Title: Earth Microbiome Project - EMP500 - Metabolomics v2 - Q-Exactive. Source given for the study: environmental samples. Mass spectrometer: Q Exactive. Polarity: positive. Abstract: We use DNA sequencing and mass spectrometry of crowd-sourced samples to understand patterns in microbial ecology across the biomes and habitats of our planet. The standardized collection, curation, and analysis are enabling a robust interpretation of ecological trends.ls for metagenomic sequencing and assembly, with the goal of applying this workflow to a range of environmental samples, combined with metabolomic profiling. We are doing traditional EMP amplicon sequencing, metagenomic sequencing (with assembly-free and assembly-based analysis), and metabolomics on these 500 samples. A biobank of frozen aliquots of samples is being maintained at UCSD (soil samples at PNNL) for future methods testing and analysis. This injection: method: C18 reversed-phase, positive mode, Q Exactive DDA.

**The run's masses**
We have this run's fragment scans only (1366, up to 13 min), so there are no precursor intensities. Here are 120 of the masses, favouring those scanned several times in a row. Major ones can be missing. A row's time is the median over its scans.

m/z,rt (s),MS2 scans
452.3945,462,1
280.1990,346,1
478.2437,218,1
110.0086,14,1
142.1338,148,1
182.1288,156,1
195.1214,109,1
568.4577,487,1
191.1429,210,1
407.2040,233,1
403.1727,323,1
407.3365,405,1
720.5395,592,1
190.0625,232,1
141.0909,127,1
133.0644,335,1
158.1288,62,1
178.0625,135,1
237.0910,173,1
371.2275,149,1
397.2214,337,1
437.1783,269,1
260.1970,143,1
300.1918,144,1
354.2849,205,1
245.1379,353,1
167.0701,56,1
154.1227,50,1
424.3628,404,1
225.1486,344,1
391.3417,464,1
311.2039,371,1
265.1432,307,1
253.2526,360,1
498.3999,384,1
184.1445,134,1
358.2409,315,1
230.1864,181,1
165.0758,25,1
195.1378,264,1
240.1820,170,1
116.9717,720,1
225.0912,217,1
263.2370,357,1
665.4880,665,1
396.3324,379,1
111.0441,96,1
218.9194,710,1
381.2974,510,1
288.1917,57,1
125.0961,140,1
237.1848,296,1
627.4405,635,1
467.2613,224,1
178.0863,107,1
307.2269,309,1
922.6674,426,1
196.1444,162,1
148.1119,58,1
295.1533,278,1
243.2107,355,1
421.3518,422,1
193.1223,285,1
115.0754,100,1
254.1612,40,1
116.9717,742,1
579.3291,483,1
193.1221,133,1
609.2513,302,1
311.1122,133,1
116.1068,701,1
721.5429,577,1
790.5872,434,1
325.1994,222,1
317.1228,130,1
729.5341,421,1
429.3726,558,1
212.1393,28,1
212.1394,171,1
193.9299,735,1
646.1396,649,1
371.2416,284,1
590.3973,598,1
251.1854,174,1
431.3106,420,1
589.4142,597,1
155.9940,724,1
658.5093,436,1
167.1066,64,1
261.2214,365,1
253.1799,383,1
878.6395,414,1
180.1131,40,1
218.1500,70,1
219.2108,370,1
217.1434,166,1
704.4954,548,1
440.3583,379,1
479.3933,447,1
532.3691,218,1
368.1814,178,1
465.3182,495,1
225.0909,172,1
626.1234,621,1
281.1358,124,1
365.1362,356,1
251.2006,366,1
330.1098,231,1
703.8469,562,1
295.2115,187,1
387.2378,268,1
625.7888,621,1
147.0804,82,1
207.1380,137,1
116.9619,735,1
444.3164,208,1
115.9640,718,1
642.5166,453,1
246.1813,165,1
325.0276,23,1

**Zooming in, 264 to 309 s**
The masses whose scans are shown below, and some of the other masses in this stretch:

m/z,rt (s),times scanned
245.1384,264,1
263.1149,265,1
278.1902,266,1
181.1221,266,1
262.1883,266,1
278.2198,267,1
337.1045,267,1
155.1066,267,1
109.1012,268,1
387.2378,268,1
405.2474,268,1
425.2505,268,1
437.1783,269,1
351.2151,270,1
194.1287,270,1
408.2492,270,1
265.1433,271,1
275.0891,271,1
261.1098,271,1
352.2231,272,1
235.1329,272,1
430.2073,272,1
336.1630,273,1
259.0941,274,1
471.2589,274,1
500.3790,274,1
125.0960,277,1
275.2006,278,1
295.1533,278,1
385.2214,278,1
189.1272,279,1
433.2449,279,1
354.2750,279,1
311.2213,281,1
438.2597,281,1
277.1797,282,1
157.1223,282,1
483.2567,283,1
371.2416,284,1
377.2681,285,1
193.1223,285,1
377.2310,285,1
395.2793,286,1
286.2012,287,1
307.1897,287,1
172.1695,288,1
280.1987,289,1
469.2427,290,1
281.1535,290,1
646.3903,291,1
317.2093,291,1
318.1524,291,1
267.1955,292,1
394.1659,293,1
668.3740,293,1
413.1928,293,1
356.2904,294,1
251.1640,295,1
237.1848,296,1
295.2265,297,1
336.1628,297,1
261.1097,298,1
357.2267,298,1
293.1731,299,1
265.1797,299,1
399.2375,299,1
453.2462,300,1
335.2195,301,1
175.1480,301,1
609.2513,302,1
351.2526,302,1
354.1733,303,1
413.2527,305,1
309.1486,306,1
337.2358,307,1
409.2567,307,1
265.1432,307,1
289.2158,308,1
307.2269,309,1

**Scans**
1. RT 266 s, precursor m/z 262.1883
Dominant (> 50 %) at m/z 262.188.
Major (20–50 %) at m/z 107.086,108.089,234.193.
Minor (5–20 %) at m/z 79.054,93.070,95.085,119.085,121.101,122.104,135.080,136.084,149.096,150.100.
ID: Tentative composition C17H25O2+. The selected precursor is its M+1 isotope peak.

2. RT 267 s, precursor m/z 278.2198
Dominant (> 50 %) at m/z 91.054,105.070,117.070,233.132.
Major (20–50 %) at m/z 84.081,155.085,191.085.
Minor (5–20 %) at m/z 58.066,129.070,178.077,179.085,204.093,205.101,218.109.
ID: By mass alone: 84.081 C5H10N+, 58.066 C3H8N+.

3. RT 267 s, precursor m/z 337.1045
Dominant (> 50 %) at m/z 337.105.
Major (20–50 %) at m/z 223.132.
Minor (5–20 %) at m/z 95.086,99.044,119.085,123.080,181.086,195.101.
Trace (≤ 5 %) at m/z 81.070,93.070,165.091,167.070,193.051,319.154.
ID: Tentative composition C18H18NaO5+. Estimated probability 0.68.
Annotated peaks: 337.105: precursor | 195.101: C11H15O3+ | 181.086: C10H13O3+ | 167.070: C9H11O3+ | 165.091: C10H13O2+ | 123.080: C8H11O+ | 119.085: C9H11+ | 99.044: C5H7O2+ | 95.086: C7H11+ | 93.070: C7H9+ | 81.070: C6H9+

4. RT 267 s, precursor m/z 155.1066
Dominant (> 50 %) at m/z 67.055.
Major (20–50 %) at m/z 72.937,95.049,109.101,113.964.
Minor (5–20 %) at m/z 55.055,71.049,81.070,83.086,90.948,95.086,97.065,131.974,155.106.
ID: C9H15O2+; most likely C9H14O2 as [M+H]+. No structure assigned. Estimated probability 0.89.
Annotated peaks: 155.106: precursor | 109.101: C8H13+ (CH2O2 lost) | 97.065: C6H9O+ (C3H6O lost) | 95.086: C7H11+ (C2H4O2 lost) | 95.049: C6H7O+ (C3H8O lost) | 83.086: C6H11+ (C3H4O2 lost) | 81.070: C6H9+ (C3H6O2 lost) | 71.049: C4H7O+ (C5H8O lost) | 67.055: C5H7+ (C4H8O2 lost) | 55.055: C4H7+

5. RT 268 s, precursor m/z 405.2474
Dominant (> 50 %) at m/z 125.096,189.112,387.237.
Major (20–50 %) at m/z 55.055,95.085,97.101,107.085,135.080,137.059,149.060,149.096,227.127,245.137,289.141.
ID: Tentative composition C20H37O8+.
Annotated peaks: 387.237: C20H35O7+ (H2O lost) | 245.137: C12H21O5+ | 227.127: C12H19O4+ | 189.112: C9H17O4+ | 149.096: C10H13O+ | 149.060: C9H9O2+ | 137.059: C8H9O2+ | 135.080: C9H11O+ | 125.096: C8H13O+ | 107.085: C8H11+ | 97.101: C7H13+ | 95.085: C7H11+ | 55.055: C4H7+

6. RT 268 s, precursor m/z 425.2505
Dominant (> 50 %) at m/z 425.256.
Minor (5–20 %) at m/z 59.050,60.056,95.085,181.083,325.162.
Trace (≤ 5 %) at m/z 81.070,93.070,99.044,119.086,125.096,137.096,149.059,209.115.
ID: By mass alone: 137.096 C9H13O+, 125.096 C8H13O+, 119.086 C9H11+, 99.044 C5H7O2+, 95.085 C7H11+, 93.070 C7H9+, 81.070 C6H9+, 59.050 C3H7O+.

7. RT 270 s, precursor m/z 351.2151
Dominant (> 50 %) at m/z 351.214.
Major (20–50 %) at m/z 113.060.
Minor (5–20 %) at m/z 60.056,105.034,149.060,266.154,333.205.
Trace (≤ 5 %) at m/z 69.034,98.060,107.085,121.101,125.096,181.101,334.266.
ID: Neutral losses: H2O to 333.205. By mass alone: 125.096 C8H13O+, 121.101 C9H13+, 113.060 C6H9O2+, 107.085 C8H11+, 98.060 C5H8NO+, 69.034 C4H5O+.

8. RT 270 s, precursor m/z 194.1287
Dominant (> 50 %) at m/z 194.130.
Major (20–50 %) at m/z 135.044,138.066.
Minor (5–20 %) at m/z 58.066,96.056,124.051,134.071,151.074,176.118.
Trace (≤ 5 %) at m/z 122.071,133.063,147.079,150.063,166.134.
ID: Neutral losses: H2O to 176.118, CO to 166.134, C4H8 to 138.066. By mass alone: 166.134 C9H16N3+, 138.066 C6H8N3O+, 134.071 C7H8N3+, 124.051 C5H6N3O+, 122.071 C6H8N3+, 96.056 C4H6N3+, 58.066 C3H8N+.

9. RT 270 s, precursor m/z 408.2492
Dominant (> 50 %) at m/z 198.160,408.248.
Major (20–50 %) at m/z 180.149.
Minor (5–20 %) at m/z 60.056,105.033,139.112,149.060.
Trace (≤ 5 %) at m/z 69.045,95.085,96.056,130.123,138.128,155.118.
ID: Tentative composition C21H34N3O5+. Estimated probability 0.51.
Annotated peaks: 408.248: precursor | 198.160: C10H20N3O+ | 180.149: C10H18N3+ | 149.060: C9H9O2+ | 139.112: C9H15O+ | 130.123: C7H16NO+ | 105.033: C7H5O+ | 69.045: C3H5N2+

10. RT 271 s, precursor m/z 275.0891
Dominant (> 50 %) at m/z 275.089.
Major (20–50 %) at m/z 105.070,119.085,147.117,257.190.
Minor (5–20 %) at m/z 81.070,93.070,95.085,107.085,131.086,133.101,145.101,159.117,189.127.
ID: C13H16NaO5+; most likely C13H16O5 as [M+Na]+. No structure assigned. Estimated probability 0.86.
Annotated peaks: 275.089: precursor | 147.117: C11H15+ | 145.101: C11H13+ | 133.101: C10H13+ | 131.086: C10H11+ | 119.085: C9H11+ | 107.085: C8H11+ | 105.070: C8H9+ | 95.085: C7H11+ | 93.070: C7H9+ | 81.070: C6H9+

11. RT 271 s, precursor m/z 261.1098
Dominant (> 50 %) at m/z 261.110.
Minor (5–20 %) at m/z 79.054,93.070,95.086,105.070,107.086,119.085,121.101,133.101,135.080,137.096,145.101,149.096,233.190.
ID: C13H18NaO4+; most likely C13H18O4 as [M+Na]+. No structure assigned. Estimated probability 0.73.
Annotated peaks: 261.110: precursor | 149.096: C10H13O+ | 145.101: C11H13+ | 137.096: C9H13O+ | 135.080: C9H11O+ | 133.101: C10H13+ | 121.101: C9H13+ | 119.085: C9H11+ | 107.086: C8H11+ | 105.070: C8H9+ | 95.086: C7H11+ | 93.070: C7H9+ | 79.054: C6H7+

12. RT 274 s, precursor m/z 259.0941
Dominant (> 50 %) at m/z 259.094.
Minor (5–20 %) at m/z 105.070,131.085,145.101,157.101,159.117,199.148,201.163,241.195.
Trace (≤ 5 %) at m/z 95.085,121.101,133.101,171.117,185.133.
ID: Tentative composition C13H16NaO4+. Estimated probability 0.50.
Annotated peaks: 259.094: precursor | 157.101: C12H13+ | 145.101: C11H13+ | 133.101: C10H13+ | 131.085: C10H11+ | 121.101: C9H13+ | 105.070: C8H9+ | 95.085: C7H11+

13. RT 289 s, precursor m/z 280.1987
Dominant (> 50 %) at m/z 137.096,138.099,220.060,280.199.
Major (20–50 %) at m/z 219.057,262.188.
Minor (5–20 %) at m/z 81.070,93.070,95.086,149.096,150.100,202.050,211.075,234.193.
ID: Tentative composition C17H27O3+. The selected precursor is its M+1 isotope peak.

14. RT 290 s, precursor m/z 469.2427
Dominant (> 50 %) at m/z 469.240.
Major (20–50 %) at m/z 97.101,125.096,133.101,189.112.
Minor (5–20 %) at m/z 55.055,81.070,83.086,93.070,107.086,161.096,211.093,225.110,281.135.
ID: By mass alone: 133.101 C10H13+, 125.096 C8H13O+, 107.086 C8H11+, 97.101 C7H13+, 93.070 C7H9+, 83.086 C6H11+, 81.070 C6H9+, 55.055 C4H7+.

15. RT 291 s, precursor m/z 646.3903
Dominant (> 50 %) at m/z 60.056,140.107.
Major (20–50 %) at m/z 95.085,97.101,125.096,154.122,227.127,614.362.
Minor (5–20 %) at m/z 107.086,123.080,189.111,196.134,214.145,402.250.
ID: By mass alone: 154.122 C9H16NO+, 140.107 C8H14NO+, 125.096 C8H13O+, 123.080 C8H11O+, 107.086 C8H11+, 97.101 C7H13+, 95.085 C7H11+.

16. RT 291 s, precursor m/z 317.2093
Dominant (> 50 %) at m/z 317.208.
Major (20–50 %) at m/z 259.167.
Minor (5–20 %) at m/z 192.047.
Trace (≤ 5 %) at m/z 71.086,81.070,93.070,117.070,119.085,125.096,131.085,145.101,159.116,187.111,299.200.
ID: C18H30NaO3+; most likely C18H30O3 as [M+Na]+. No structure assigned. This ion alone may not settle the call. Estimated probability 0.73.
Annotated peaks: 317.208: precursor | 259.167: C15H24NaO2+ (C3H6O lost) | 159.116: C12H15+ | 145.101: C11H13+ | 131.085: C10H11+ | 125.096: C8H13O+ | 119.085: C9H11+ | 117.070: C9H9+ | 93.070: C7H9+ | 81.070: C6H9+ | 71.086: C5H11+

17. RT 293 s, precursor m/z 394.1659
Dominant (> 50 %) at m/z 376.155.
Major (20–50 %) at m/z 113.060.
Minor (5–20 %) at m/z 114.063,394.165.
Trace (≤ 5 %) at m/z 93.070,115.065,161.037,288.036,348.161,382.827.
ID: Candidate ion formulas, none certain: C17H30Cl2N3O3+, score 0.14. Neutral losses: H2O to 376.155. By mass alone: 113.060 C6H9O2+.

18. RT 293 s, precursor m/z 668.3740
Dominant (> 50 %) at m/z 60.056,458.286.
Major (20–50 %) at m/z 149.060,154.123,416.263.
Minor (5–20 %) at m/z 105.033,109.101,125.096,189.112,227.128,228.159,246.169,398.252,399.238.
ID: By mass alone: 154.123 C9H16NO+, 125.096 C8H13O+, 109.101 C8H13+.

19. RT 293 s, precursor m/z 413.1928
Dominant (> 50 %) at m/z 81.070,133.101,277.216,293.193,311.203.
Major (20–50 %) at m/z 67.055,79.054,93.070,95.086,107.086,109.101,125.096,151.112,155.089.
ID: Candidate ion formulas, none certain: C20H33N2O3S2+, score 0.25. By mass alone: 151.112 C10H15O+, 133.101 C10H13+, 125.096 C8H13O+, 109.101 C8H13+, 107.086 C8H11+, 95.086 C7H11+, 93.070 C7H9+, 81.070 C6H9+, 79.054 C6H7+, 67.055 C5H7+.

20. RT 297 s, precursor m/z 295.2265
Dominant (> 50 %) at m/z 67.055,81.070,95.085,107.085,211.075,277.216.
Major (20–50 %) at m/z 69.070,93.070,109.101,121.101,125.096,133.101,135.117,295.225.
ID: Composition C18H31O3+; not identified further. Estimated probability 1.00.
Annotated peaks: 295.225: precursor | 277.216: C18H29O2+ (H2O lost) | 135.117: C10H15+ | 133.101: C10H13+ | 125.096: C8H13O+ | 121.101: C9H13+ | 109.101: C8H13+ | 107.085: C8H11+ | 95.085: C7H11+ | 93.070: C7H9+ | 81.070: C6H9+ | 69.070: C5H9+ | 67.055: C5H7+

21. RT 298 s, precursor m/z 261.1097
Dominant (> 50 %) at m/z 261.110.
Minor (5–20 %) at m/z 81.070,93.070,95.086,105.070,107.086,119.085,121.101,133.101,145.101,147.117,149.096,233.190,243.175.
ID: C13H18NaO4+; most likely C13H18O4 as [M+Na]+. No structure assigned. Estimated probability 0.74.
Annotated peaks: 261.110: precursor | 149.096: C10H13O+ | 147.117: C11H15+ | 145.101: C11H13+ | 133.101: C10H13+ | 121.101: C9H13+ | 119.085: C9H11+ | 107.086: C8H11+ | 105.070: C8H9+ | 95.086: C7H11+ | 93.070: C7H9+ | 81.070: C6H9+

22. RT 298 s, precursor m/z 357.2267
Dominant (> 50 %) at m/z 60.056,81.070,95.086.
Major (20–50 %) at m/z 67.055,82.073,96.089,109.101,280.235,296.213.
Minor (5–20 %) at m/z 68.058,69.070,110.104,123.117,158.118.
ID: Tentative composition C19H33O6+. Estimated probability 0.80.
Annotated peaks: 123.117: C9H15+ | 109.101: C8H13+ | 95.086: C7H11+ | 81.070: C6H9+ | 69.070: C5H9+ | 67.055: C5H7+

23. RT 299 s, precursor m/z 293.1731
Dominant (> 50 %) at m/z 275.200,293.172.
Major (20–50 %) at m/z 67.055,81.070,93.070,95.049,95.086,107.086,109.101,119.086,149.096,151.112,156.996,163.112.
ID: Tentative composition C15H26NaO4+. A better scan would help confirm this. Estimated probability 0.71.
Annotated peaks: 293.172: precursor | 163.112: C11H15O+ | 151.112: C10H15O+ | 149.096: C10H13O+ | 119.086: C9H11+ | 109.101: C8H13+ | 107.086: C8H11+ | 95.086: C7H11+ | 95.049: C6H7O+ | 93.070: C7H9+ | 81.070: C6H9+ | 67.055: C5H7+

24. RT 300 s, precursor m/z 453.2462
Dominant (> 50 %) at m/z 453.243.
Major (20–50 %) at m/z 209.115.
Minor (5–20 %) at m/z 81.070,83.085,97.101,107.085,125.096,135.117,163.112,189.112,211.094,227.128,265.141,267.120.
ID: Possibly a dimer of the ion at 227.128. Candidate ion formulas, none certain: C22H38NaO8+, score 0.23. By mass alone: 163.112 C11H15O+, 135.117 C10H15+, 125.096 C8H13O+, 107.085 C8H11+, 97.101 C7H13+, 83.085 C6H11+, 81.070 C6H9+.

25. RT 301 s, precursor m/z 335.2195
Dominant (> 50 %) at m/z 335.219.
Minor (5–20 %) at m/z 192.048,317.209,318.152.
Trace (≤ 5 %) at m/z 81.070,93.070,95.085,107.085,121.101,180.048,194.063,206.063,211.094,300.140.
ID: Tentative composition C18H32NaO4+. A better scan would help confirm this.

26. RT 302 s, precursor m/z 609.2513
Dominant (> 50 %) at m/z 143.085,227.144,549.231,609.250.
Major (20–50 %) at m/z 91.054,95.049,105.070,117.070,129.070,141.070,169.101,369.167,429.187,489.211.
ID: C28H42NaO13+; most likely C28H42O13 as [M+Na]+. No structure assigned. Estimated probability 0.84.
Annotated peaks: 609.250: precursor | 549.231: C26H38NaO11+ (C2H4O2 lost) | 429.187: C22H30NaO7+ | 369.167: C20H26NaO5+ | 227.144: C16H19O+ | 169.101: C13H13+ | 143.085: C11H11+ | 141.070: C11H9+ | 129.070: C10H9+ | 117.070: C9H9+ | 105.070: C8H9+ | 95.049: C6H7O+ | 91.054: C7H7+

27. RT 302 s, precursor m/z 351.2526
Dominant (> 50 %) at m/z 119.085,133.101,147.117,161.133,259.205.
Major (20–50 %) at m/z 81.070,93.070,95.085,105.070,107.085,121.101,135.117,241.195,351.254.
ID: C21H35O4+; most likely C21H34O4 as [M+H]+. No structure assigned. Estimated probability 0.91.
Annotated peaks: 351.254: precursor | 259.205: C18H27O+ (C3H8O3 lost) | 241.195: C18H25+ | 161.133: C12H17+ | 147.117: C11H15+ | 135.117: C10H15+ | 133.101: C10H13+ | 121.101: C9H13+ | 119.085: C9H11+ | 107.085: C8H11+ | 105.070: C8H9+ | 95.085: C7H11+ | 93.070: C7H9+ | 81.070: C6H9+

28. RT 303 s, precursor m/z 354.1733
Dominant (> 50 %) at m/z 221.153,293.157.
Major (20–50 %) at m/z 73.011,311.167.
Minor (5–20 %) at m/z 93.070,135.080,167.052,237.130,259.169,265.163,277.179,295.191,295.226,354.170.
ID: Candidate ion formulas, none certain: C18H28NO4S+, score 0.86. The first would be C18H27NO4S as [M+H]+. Under C18H28NO4S+: assigned product ions: 311.167 C17H27O3S+, 295.191 C17H27O4+, 293.157 C17H25O2S+, 277.179 C17H25O3+, 265.163 C16H25OS+, 259.169 C17H23O2+, 237.130 C14H21OS+, 221.153 C14H21O2+, 167.052 C9H11OS+, 135.080 C9H11O+, 93.070 C7H9+, 73.011 C3H5S+. Neutral losses: HNCO to 311.167.

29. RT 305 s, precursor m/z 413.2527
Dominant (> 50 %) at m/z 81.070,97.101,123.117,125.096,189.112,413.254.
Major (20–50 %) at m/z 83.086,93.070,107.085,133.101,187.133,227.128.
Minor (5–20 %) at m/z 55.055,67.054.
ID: Tentative composition C22H37O7+. Estimated probability 0.56.
Annotated peaks: 413.254: precursor | 227.128: C12H19O4+ | 189.112: C9H17O4+ | 187.133: C10H19O3+ | 133.101: C10H13+ | 125.096: C8H13O+ | 123.117: C9H15+ | 107.085: C8H11+ | 97.101: C7H13+ | 93.070: C7H9+ | 83.086: C6H11+ | 81.070: C6H9+ | 67.054: C5H7+ | 55.055: C4H7+

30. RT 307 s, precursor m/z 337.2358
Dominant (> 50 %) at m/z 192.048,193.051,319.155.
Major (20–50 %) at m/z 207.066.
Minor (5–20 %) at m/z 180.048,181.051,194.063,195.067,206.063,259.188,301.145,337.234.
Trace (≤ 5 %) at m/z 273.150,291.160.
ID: Tentative composition C20H33O4+. A better scan would help confirm this. Much of the strong signal is not assigned to this ion.

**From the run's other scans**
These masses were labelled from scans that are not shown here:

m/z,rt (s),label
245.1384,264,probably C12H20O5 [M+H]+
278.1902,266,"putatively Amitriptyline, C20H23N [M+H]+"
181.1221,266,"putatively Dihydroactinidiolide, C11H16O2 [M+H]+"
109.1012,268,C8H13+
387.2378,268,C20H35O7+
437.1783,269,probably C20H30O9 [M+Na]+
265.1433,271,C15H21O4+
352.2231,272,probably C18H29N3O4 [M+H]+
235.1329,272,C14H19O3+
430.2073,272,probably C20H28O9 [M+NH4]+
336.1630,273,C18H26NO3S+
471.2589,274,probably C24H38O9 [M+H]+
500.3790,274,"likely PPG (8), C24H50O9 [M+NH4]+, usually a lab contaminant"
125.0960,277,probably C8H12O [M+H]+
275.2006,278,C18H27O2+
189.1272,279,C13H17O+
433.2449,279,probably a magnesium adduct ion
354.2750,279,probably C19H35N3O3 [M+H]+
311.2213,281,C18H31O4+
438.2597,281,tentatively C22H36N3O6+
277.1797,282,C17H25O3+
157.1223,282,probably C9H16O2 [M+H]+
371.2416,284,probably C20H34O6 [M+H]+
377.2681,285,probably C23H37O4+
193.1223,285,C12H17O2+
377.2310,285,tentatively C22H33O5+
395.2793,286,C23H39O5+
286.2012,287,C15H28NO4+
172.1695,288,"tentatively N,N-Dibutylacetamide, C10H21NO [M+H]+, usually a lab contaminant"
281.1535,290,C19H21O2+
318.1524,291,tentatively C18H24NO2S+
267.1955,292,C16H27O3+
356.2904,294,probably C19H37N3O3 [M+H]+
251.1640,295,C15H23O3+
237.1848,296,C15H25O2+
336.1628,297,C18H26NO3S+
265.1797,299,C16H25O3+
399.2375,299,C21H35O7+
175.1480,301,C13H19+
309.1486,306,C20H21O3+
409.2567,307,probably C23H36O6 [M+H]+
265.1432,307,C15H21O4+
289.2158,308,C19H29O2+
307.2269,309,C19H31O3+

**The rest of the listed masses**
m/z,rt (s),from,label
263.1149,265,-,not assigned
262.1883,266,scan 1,perhaps an isotope peak of C17H25O2+
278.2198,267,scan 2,not assigned
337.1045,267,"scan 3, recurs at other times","tentatively C18H18NaO5+ (perhaps background, or a peak's tail)"
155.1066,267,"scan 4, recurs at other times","probably C9H14O2 [M+H]+ (perhaps background, or a peak's tail)"
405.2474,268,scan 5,tentatively C20H37O8+
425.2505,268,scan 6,not assigned
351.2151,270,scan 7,not assigned
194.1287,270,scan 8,not assigned
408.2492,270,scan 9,tentatively C21H34N3O5+
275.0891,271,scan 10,probably C13H16O5 [M+Na]+
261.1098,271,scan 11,probably C13H18O4 [M+Na]+
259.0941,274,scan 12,tentatively C13H16NaO4+
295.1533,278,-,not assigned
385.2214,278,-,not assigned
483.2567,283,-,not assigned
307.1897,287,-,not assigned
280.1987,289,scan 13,perhaps an isotope peak of C17H27O3+
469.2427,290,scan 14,not assigned
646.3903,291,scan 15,not assigned
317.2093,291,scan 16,probably C18H30O3 [M+Na]+
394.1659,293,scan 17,not assigned
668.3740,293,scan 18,not assigned
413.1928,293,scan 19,not assigned
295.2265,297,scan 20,C18H31O3+
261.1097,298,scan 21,probably C13H18O4 [M+Na]+
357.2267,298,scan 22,tentatively C19H33O6+
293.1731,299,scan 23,tentatively C15H26NaO4+
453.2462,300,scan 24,not assigned
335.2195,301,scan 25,tentatively C18H32NaO4+
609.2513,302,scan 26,probably C28H42O13 [M+Na]+
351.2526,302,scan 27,probably C21H34O4 [M+H]+
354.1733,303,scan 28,not assigned
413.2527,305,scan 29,tentatively C22H37O7+
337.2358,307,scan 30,tentatively C20H33O4+ (the spectrum may be mixed)